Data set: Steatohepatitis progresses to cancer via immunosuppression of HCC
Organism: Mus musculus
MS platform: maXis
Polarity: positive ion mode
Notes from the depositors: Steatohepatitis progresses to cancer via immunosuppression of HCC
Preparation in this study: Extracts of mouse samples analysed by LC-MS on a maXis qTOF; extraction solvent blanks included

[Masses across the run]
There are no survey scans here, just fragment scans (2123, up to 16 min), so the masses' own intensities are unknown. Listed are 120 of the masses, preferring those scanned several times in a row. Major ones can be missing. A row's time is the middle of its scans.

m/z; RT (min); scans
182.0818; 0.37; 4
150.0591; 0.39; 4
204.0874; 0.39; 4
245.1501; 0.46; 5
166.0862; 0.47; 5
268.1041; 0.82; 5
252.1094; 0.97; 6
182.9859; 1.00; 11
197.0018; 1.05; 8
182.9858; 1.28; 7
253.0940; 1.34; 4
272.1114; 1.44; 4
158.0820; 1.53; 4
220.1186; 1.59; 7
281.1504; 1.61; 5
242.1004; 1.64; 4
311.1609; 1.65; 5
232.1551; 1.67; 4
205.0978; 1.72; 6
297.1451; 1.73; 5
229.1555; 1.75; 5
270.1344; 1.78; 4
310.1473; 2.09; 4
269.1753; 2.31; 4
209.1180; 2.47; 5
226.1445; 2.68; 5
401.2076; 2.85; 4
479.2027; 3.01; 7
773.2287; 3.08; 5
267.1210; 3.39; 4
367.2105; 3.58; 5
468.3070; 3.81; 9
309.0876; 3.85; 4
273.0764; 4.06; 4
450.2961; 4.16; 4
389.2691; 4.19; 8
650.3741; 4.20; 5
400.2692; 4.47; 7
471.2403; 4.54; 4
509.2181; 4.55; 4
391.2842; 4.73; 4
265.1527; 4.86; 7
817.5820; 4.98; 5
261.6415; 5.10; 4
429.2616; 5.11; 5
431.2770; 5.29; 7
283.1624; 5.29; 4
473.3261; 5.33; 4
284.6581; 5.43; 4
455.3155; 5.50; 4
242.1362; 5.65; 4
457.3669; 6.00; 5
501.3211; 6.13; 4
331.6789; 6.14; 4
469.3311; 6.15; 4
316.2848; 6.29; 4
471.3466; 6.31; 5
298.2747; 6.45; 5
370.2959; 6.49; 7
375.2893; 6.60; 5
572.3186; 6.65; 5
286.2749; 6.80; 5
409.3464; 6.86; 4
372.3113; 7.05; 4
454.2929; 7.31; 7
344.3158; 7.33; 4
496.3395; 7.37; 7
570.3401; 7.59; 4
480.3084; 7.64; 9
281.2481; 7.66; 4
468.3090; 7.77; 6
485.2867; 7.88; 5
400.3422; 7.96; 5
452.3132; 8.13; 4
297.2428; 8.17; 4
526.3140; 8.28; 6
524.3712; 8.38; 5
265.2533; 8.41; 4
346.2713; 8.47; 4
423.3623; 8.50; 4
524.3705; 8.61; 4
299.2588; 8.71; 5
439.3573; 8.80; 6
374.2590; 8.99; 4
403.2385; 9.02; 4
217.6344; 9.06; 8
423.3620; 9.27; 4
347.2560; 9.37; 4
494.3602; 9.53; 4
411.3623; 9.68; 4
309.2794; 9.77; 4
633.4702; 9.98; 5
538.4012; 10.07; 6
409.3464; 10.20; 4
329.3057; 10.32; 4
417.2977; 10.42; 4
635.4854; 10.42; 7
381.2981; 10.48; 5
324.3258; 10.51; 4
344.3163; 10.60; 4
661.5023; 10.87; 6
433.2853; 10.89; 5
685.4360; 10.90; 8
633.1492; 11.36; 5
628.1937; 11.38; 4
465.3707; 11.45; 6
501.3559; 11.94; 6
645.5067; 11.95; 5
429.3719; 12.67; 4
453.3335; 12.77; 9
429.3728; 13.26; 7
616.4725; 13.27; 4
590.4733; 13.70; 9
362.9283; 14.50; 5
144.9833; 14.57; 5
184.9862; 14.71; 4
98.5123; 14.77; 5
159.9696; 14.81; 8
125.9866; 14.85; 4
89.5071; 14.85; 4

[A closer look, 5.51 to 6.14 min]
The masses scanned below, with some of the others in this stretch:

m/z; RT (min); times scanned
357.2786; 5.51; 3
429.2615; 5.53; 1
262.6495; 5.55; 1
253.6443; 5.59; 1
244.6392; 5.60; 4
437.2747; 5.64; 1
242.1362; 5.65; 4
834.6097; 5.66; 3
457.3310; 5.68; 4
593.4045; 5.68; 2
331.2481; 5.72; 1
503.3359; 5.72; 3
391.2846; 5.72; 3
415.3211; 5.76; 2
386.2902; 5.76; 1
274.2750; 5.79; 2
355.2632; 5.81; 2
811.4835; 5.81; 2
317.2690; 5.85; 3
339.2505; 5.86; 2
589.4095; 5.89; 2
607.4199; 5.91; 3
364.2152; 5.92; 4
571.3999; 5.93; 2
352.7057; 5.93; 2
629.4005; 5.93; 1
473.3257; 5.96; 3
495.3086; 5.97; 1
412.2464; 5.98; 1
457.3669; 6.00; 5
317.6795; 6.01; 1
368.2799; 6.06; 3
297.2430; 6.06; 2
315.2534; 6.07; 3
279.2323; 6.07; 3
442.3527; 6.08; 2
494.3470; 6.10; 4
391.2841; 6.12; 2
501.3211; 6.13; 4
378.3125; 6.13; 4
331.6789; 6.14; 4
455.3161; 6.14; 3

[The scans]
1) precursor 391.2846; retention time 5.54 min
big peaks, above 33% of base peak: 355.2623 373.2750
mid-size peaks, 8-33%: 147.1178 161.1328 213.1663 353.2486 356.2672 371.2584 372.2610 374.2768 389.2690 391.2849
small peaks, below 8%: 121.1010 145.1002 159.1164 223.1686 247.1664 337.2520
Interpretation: Composition C24H39O4+; not identified further. Likely class: Steroids and steroid derivatives.
Peak assignments: 391.2849: C24H39O4+ (precursor); 373.2750: C24H37O3+; 355.2623: C24H35O2+; 337.2520: C24H33O+; 223.1686: C14H23O2+; 161.1328: C12H17+; 159.1164: C12H15+; 147.1178: C11H15+; 121.1010: C9H13+

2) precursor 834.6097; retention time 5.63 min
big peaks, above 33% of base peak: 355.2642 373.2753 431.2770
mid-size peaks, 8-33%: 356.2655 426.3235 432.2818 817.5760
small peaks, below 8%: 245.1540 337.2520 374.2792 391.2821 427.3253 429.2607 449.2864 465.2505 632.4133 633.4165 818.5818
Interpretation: Composition C48H84NO10+; not identified further. Likely class: Steroids and steroid derivatives.
Peak assignments: 818.5818: C47H80NO10+; 632.4133: C36H58NO8+; 449.2864: C33H37O+; 426.3235: C24H44NO5+; 373.2753: C24H37O3+; 355.2642: C24H35O2+; 245.1540: C16H21O2+

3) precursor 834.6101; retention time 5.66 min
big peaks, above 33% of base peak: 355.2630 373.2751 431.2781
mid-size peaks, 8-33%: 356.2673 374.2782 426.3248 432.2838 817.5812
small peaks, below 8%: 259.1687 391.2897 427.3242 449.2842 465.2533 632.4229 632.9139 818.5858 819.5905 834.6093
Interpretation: Composition C48H84NO10+; not identified further. Likely class: Steroids and steroid derivatives.
Peak assignments: 834.6093: C48H84NO10+ (precursor); 817.5812: C48H81O10+; 449.2842: C33H37O+; 431.2781: C26H39O5+; 426.3248: C24H44NO5+; 373.2751: C24H37O3+; 355.2630: C24H35O2+

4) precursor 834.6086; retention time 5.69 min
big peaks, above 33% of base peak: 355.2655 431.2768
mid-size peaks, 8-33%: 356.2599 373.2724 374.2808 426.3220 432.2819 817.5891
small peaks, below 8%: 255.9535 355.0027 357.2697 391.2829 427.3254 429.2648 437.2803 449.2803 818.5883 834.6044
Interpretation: Best ion formula, uncertain: C48H84NO10+.
Peak assignments: 834.6044: C48H84NO10+ (precursor); 817.5891: C48H81O10+; 429.2648: C26H37O5+; 426.3220: C24H44NO5+; 391.2829: C24H39O4+; 374.2808: C24H38O3+•; 373.2724: C24H37O3+; 356.2599: C23H34NO2+; 355.2655: C24H35O2+

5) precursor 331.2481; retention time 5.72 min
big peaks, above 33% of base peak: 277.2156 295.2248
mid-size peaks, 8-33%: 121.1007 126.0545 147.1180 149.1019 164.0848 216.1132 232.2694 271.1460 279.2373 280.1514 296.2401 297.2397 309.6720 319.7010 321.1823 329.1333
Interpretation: Likely formula C18H34O5 ([M+H]+, ion C18H35O5+). Likely class: Fatty Acyls.
Chance of each structure for C18H34O5 [M+H]+: 4% 9-hydroxyoctadecanedioic acid, O=C(O)CCCCCCCCC(O)CCCCCCCC(=O)O; 96% not listed
Peak assignments: 277.2156: C18H29O2+; 147.1180: C11H15+; 121.1007: C9H13+

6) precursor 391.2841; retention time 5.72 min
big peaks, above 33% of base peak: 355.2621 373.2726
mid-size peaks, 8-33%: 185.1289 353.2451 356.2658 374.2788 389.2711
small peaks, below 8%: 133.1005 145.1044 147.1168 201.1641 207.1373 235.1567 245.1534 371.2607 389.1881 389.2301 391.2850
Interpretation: Composition C24H39O4+; not identified further. Likely class: Steroids and steroid derivatives.
Peak assignments: 391.2850: C24H39O4+ (precursor); 373.2726: C24H37O3+; 355.2621: C24H35O2+; 245.1534: C16H21O2+; 207.1373: C13H19O2+; 201.1641: C15H21+; 147.1168: C11H15+; 133.1005: C10H13+

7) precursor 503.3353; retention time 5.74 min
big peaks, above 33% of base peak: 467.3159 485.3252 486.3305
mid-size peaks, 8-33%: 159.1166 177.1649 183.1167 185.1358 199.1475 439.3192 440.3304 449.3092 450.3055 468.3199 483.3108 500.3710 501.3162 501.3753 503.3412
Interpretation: Likely formula C30H46O6 ([M+H]+, ion C30H47O6+). Likely class: Prenol lipids.
Peak assignments: 503.3412: C30H47O6+ (precursor); 485.3252: C30H45O5+; 467.3159: C30H43O4+; 440.3304: C29H44O3+•; 439.3192: C29H43O3+; 199.1475: C15H19+; 183.1167: C14H15+; 177.1649: C13H21+; 159.1166: C12H15+

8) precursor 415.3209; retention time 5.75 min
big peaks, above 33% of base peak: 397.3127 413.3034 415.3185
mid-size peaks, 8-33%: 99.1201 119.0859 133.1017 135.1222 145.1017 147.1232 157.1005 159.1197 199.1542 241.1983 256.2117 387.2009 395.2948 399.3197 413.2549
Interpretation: Composition C27H43O3+; not identified further.

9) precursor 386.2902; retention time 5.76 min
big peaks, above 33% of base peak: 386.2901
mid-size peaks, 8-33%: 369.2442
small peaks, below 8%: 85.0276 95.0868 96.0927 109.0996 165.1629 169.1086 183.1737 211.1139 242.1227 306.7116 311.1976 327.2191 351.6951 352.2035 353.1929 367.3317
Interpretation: Best ion formula, uncertain: C21H40NO5+.

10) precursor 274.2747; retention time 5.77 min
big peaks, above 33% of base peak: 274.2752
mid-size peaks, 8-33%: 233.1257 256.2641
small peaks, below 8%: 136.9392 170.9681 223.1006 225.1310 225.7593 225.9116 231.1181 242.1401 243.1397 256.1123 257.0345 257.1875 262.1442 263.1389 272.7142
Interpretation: Best ion formula, uncertain: C16H36NO2+.

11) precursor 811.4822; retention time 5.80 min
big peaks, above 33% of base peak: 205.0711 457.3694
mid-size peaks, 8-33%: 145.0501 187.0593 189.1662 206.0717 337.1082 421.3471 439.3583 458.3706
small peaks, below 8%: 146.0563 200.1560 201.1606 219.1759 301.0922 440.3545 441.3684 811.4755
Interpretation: Likely formula C43H70O14 ([M+H]+, ion C43H71O14+). Likely class: Prenol lipids.
Peak assignments: 811.4755: C43H71O14+ (precursor); 457.3694: C30H49O3+; 439.3583: C30H47O2+; 421.3471: C30H45O+; 337.1082: C20H17O5+; 301.0922: C13H17O8+; 219.1759: C15H23O+; 205.0711: C8H13O6+; 187.0593: C8H11O5+; 145.0501: C6H9O4+

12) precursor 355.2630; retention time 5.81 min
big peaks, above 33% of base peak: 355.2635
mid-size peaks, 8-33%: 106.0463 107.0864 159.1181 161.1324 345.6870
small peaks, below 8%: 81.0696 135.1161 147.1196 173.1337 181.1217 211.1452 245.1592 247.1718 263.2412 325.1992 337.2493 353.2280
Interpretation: Composition C24H35O2+; not identified further. May be an in-source fragment.

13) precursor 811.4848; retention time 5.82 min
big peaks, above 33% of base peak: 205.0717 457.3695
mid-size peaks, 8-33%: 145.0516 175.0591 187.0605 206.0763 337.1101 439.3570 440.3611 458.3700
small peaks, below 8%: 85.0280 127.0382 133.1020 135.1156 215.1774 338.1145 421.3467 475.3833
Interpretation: Likely formula C43H70O14 ([M+H]+, ion C43H71O14+). Likely class: Prenol lipids.
Peak assignments: 457.3695: C30H49O3+; 439.3570: C30H47O2+; 421.3467: C30H45O+; 205.0717: C8H13O6+; 187.0605: C8H11O5+; 133.1020: C10H13+; 127.0382: C6H7O3+; 85.0280: C4H5O2+

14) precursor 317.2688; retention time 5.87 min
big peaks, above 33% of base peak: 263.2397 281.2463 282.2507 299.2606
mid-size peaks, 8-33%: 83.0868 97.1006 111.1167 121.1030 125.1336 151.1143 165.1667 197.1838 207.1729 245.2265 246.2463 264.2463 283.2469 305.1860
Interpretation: Composition C18H37O4+; not identified further. Likely class: Fatty Acyls.
Chance of each structure for C18H36O4 [M+H]+: 25% 9,10-Dihydroxystearic acid, CCCCCCCCC(O)C(O)CCCCCCCC(=O)O; 6% 5,8-dihydroxyoctadecanoic acid, CCCCCCCCCCC(O)CCC(O)CCCC(=O)O; 4% 10,18-dihydroxyoctadecanoic acid, O=C(O)CCCCCCCCC(O)CCCCCCCCO; 4% 4,14-dihydroxy-octadecanoic acid, CCCCC(O)CCCCCCCCCC(O)CCC(=O)O; 4% 10,11-dihydroxy stearic acid, CCCCCCCC(O)C(O)CCCCCCCCC(=O)O; 57% not listed
Peak assignments: 299.2606: C18H35O3+; 281.2463: C18H33O2+; 245.2265: C18H29+; 125.1336: C9H17+; 111.1167: C8H15+; 97.1006: C7H13+; 83.0868: C6H11+

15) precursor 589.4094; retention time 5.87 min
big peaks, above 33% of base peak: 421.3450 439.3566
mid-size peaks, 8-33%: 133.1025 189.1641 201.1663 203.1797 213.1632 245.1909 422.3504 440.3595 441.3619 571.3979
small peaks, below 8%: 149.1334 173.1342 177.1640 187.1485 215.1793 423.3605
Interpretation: Likely formula C35H56O7 ([M+H]+, ion C35H57O7+).
Peak assignments: 571.3979: C35H55O6+; 439.3566: C30H47O2+; 423.3605: C30H47O+; 421.3450: C30H45O+; 245.1909: C17H25O+; 215.1793: C16H23+; 213.1632: C16H21+; 203.1797: C15H23+; 189.1641: C14H21+; 187.1485: C14H19+; 177.1640: C13H21+; 149.1334: C11H17+; 133.1025: C10H13+

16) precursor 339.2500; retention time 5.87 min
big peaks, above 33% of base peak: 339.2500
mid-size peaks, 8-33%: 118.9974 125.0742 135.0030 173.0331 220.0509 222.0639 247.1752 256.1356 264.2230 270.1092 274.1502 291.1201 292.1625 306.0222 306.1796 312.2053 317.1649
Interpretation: Composition C18H36NaO4+; not identified further. Another ion of the same compound would help confirm this. Some main peaks are unassigned, so the spectrum may be mixed.

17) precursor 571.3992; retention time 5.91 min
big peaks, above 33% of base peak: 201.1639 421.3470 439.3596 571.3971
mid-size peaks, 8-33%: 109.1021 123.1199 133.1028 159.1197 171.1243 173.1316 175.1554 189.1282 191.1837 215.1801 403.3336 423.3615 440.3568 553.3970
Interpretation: Comes out with scan 15, and the two masses fit one molecule, C35H56O7, as [M+H]+ there and [M+H-H2O]+ here. The ion is then C35H55O6+.
Peak assignments: 571.3971: C35H55O6+ (precursor); 439.3596: C30H47O2+; 423.3615: C30H47O+; 421.3470: C30H45O+; 215.1801: C16H23+; 201.1639: C15H21+; 189.1282: C13H17O+; 173.1316: C13H17+; 109.1021: C8H13+

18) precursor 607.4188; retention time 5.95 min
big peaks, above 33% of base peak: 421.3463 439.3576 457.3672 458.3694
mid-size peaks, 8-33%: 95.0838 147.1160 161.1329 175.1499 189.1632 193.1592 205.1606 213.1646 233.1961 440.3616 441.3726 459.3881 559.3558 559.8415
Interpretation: Best ion formula, uncertain: C35H59O8+.
Peak assignments: 457.3672: C30H49O3+; 441.3726: C30H49O2+; 439.3576: C30H47O2+; 213.1646: C16H21+; 193.1592: C13H21O+; 189.1632: C14H21+; 161.1329: C12H17+; 147.1160: C11H15+

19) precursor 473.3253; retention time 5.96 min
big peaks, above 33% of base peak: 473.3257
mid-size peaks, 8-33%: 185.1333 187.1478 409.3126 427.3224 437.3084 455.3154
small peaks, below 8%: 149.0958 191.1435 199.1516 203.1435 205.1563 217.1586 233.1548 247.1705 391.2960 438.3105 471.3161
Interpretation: Composition C29H45O5+; not identified further.
Peak assignments: 473.3257: C29H45O5+ (precursor); 455.3154: C29H43O4+; 437.3084: C29H41O3+; 427.3224: C28H43O3+; 409.3126: C28H41O2+; 247.1705: C16H23O2+; 233.1548: C15H21O2+; 217.1586: C15H21O+; 203.1435: C14H19O+; 191.1435: C13H19O+; 187.1478: C14H19+; 185.1333: C14H17+; 149.0958: C10H13O+

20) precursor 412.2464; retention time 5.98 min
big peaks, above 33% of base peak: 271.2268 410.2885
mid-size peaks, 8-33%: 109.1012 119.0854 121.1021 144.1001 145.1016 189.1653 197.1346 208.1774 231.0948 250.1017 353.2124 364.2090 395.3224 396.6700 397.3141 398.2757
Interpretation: LPE 13:0, C18H38NO7P, [M+H]+; lysophosphatidylethanolamine by its class-specific fragments. Branching and the place of the chain on the backbone are not determined.
Peak assignments: 271.2268: C16H31O3+; 189.1653: C14H21+; 145.1016: C11H13+; 121.1021: C9H13+; 119.0854: C9H11+; 109.1012: C8H13+

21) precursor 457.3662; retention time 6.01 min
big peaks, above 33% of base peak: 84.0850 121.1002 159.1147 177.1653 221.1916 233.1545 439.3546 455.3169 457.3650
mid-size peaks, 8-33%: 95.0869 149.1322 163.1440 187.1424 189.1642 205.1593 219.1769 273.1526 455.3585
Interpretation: Best ion formula, uncertain: C30H49O3+.

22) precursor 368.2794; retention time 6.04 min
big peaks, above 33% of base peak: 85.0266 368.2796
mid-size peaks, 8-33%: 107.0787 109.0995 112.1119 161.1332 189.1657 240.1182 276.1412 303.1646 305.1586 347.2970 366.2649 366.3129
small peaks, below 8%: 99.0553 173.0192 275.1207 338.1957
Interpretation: Best ion formula, uncertain: C21H38NO4+.

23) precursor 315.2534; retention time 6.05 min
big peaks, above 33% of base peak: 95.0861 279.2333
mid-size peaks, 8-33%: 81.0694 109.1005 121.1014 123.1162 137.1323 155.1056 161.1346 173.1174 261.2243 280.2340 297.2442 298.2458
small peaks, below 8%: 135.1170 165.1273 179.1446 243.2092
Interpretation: Composition C18H35O4+; not identified further.
Peak assignments: 297.2442: C18H33O3+; 279.2333: C18H31O2+; 173.1174: C9H17O3+; 165.1273: C11H17O+; 137.1323: C10H17+; 135.1170: C10H15+; 123.1162: C9H15+; 121.1014: C9H13+; 109.1005: C8H13+; 95.0861: C7H11+; 81.0694: C6H9+

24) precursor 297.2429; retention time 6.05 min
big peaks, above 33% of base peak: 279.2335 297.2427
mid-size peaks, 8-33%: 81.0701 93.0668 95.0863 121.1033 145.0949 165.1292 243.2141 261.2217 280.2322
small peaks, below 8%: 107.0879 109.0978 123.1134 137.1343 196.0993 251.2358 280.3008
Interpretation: Composition C18H33O3+; not identified further.
Peak assignments: 297.2427: C18H33O3+ (precursor); 279.2335: C18H31O2+; 261.2217: C18H29O+; 251.2358: C17H31O+; 95.0863: C7H11+; 81.0701: C6H9+

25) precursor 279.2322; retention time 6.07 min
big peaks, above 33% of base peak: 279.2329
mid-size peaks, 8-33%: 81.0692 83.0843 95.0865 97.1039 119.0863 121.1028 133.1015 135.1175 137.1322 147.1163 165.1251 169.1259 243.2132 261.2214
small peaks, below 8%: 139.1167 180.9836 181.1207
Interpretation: Composition C18H31O2+; not identified further.

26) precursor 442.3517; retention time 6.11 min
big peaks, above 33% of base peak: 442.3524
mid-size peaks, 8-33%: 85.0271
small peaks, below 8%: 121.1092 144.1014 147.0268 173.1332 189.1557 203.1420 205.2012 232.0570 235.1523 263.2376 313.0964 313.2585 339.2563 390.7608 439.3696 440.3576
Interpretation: Level 3: CAR 18:1;O | C25H47NO5 | [M+H]+.
Peak assignments: 442.3524: C25H48NO5+ (precursor); 263.2376: C18H31O+; 203.1420: C14H19O+; 173.1332: C13H17+; 144.1014: C7H14NO2+

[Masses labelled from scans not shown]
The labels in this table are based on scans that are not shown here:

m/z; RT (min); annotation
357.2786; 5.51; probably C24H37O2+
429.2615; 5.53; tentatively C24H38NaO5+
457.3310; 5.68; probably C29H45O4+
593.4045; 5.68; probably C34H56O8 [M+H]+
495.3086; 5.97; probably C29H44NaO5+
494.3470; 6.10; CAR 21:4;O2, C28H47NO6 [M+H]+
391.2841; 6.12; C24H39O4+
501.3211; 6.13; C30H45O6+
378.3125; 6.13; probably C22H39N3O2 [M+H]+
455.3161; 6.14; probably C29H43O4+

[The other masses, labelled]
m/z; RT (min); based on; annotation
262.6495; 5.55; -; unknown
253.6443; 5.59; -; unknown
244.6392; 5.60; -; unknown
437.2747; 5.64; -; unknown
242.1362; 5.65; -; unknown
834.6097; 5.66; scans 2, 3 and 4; C48H84NO10+
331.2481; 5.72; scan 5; probably C18H34O5 [M+H]+
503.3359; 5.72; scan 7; probably C30H46O6 [M+H]+
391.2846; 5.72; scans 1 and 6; C24H39O4+
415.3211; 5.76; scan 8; probably C27H43O3+
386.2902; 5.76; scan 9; tentatively C21H40NO5+
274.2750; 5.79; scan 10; tentatively C16H36NO2+
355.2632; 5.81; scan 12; probably C24H35O2+
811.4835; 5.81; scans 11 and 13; probably C43H70O14 [M+H]+
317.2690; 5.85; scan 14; C18H37O4+
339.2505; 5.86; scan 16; probably C18H36NaO4+ (the spectrum may be mixed)
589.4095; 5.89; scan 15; probably C35H56O7 [M+H]+
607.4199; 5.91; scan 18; tentatively C35H59O8+
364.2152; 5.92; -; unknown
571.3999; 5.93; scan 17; C35H55O6+
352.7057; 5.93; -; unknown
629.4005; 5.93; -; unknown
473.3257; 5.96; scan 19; C29H45O5+
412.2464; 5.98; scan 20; LPE 13:0, C18H38NO7P [M+H]+
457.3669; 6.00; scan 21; tentatively C30H49O3+
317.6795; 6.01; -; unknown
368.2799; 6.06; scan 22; tentatively C21H38NO4+
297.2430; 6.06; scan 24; C18H33O3+
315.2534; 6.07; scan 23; C18H35O4+
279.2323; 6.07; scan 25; probably C18H31O2+
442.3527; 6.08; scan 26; CAR 18:1;O, C25H47NO5 [M+H]+
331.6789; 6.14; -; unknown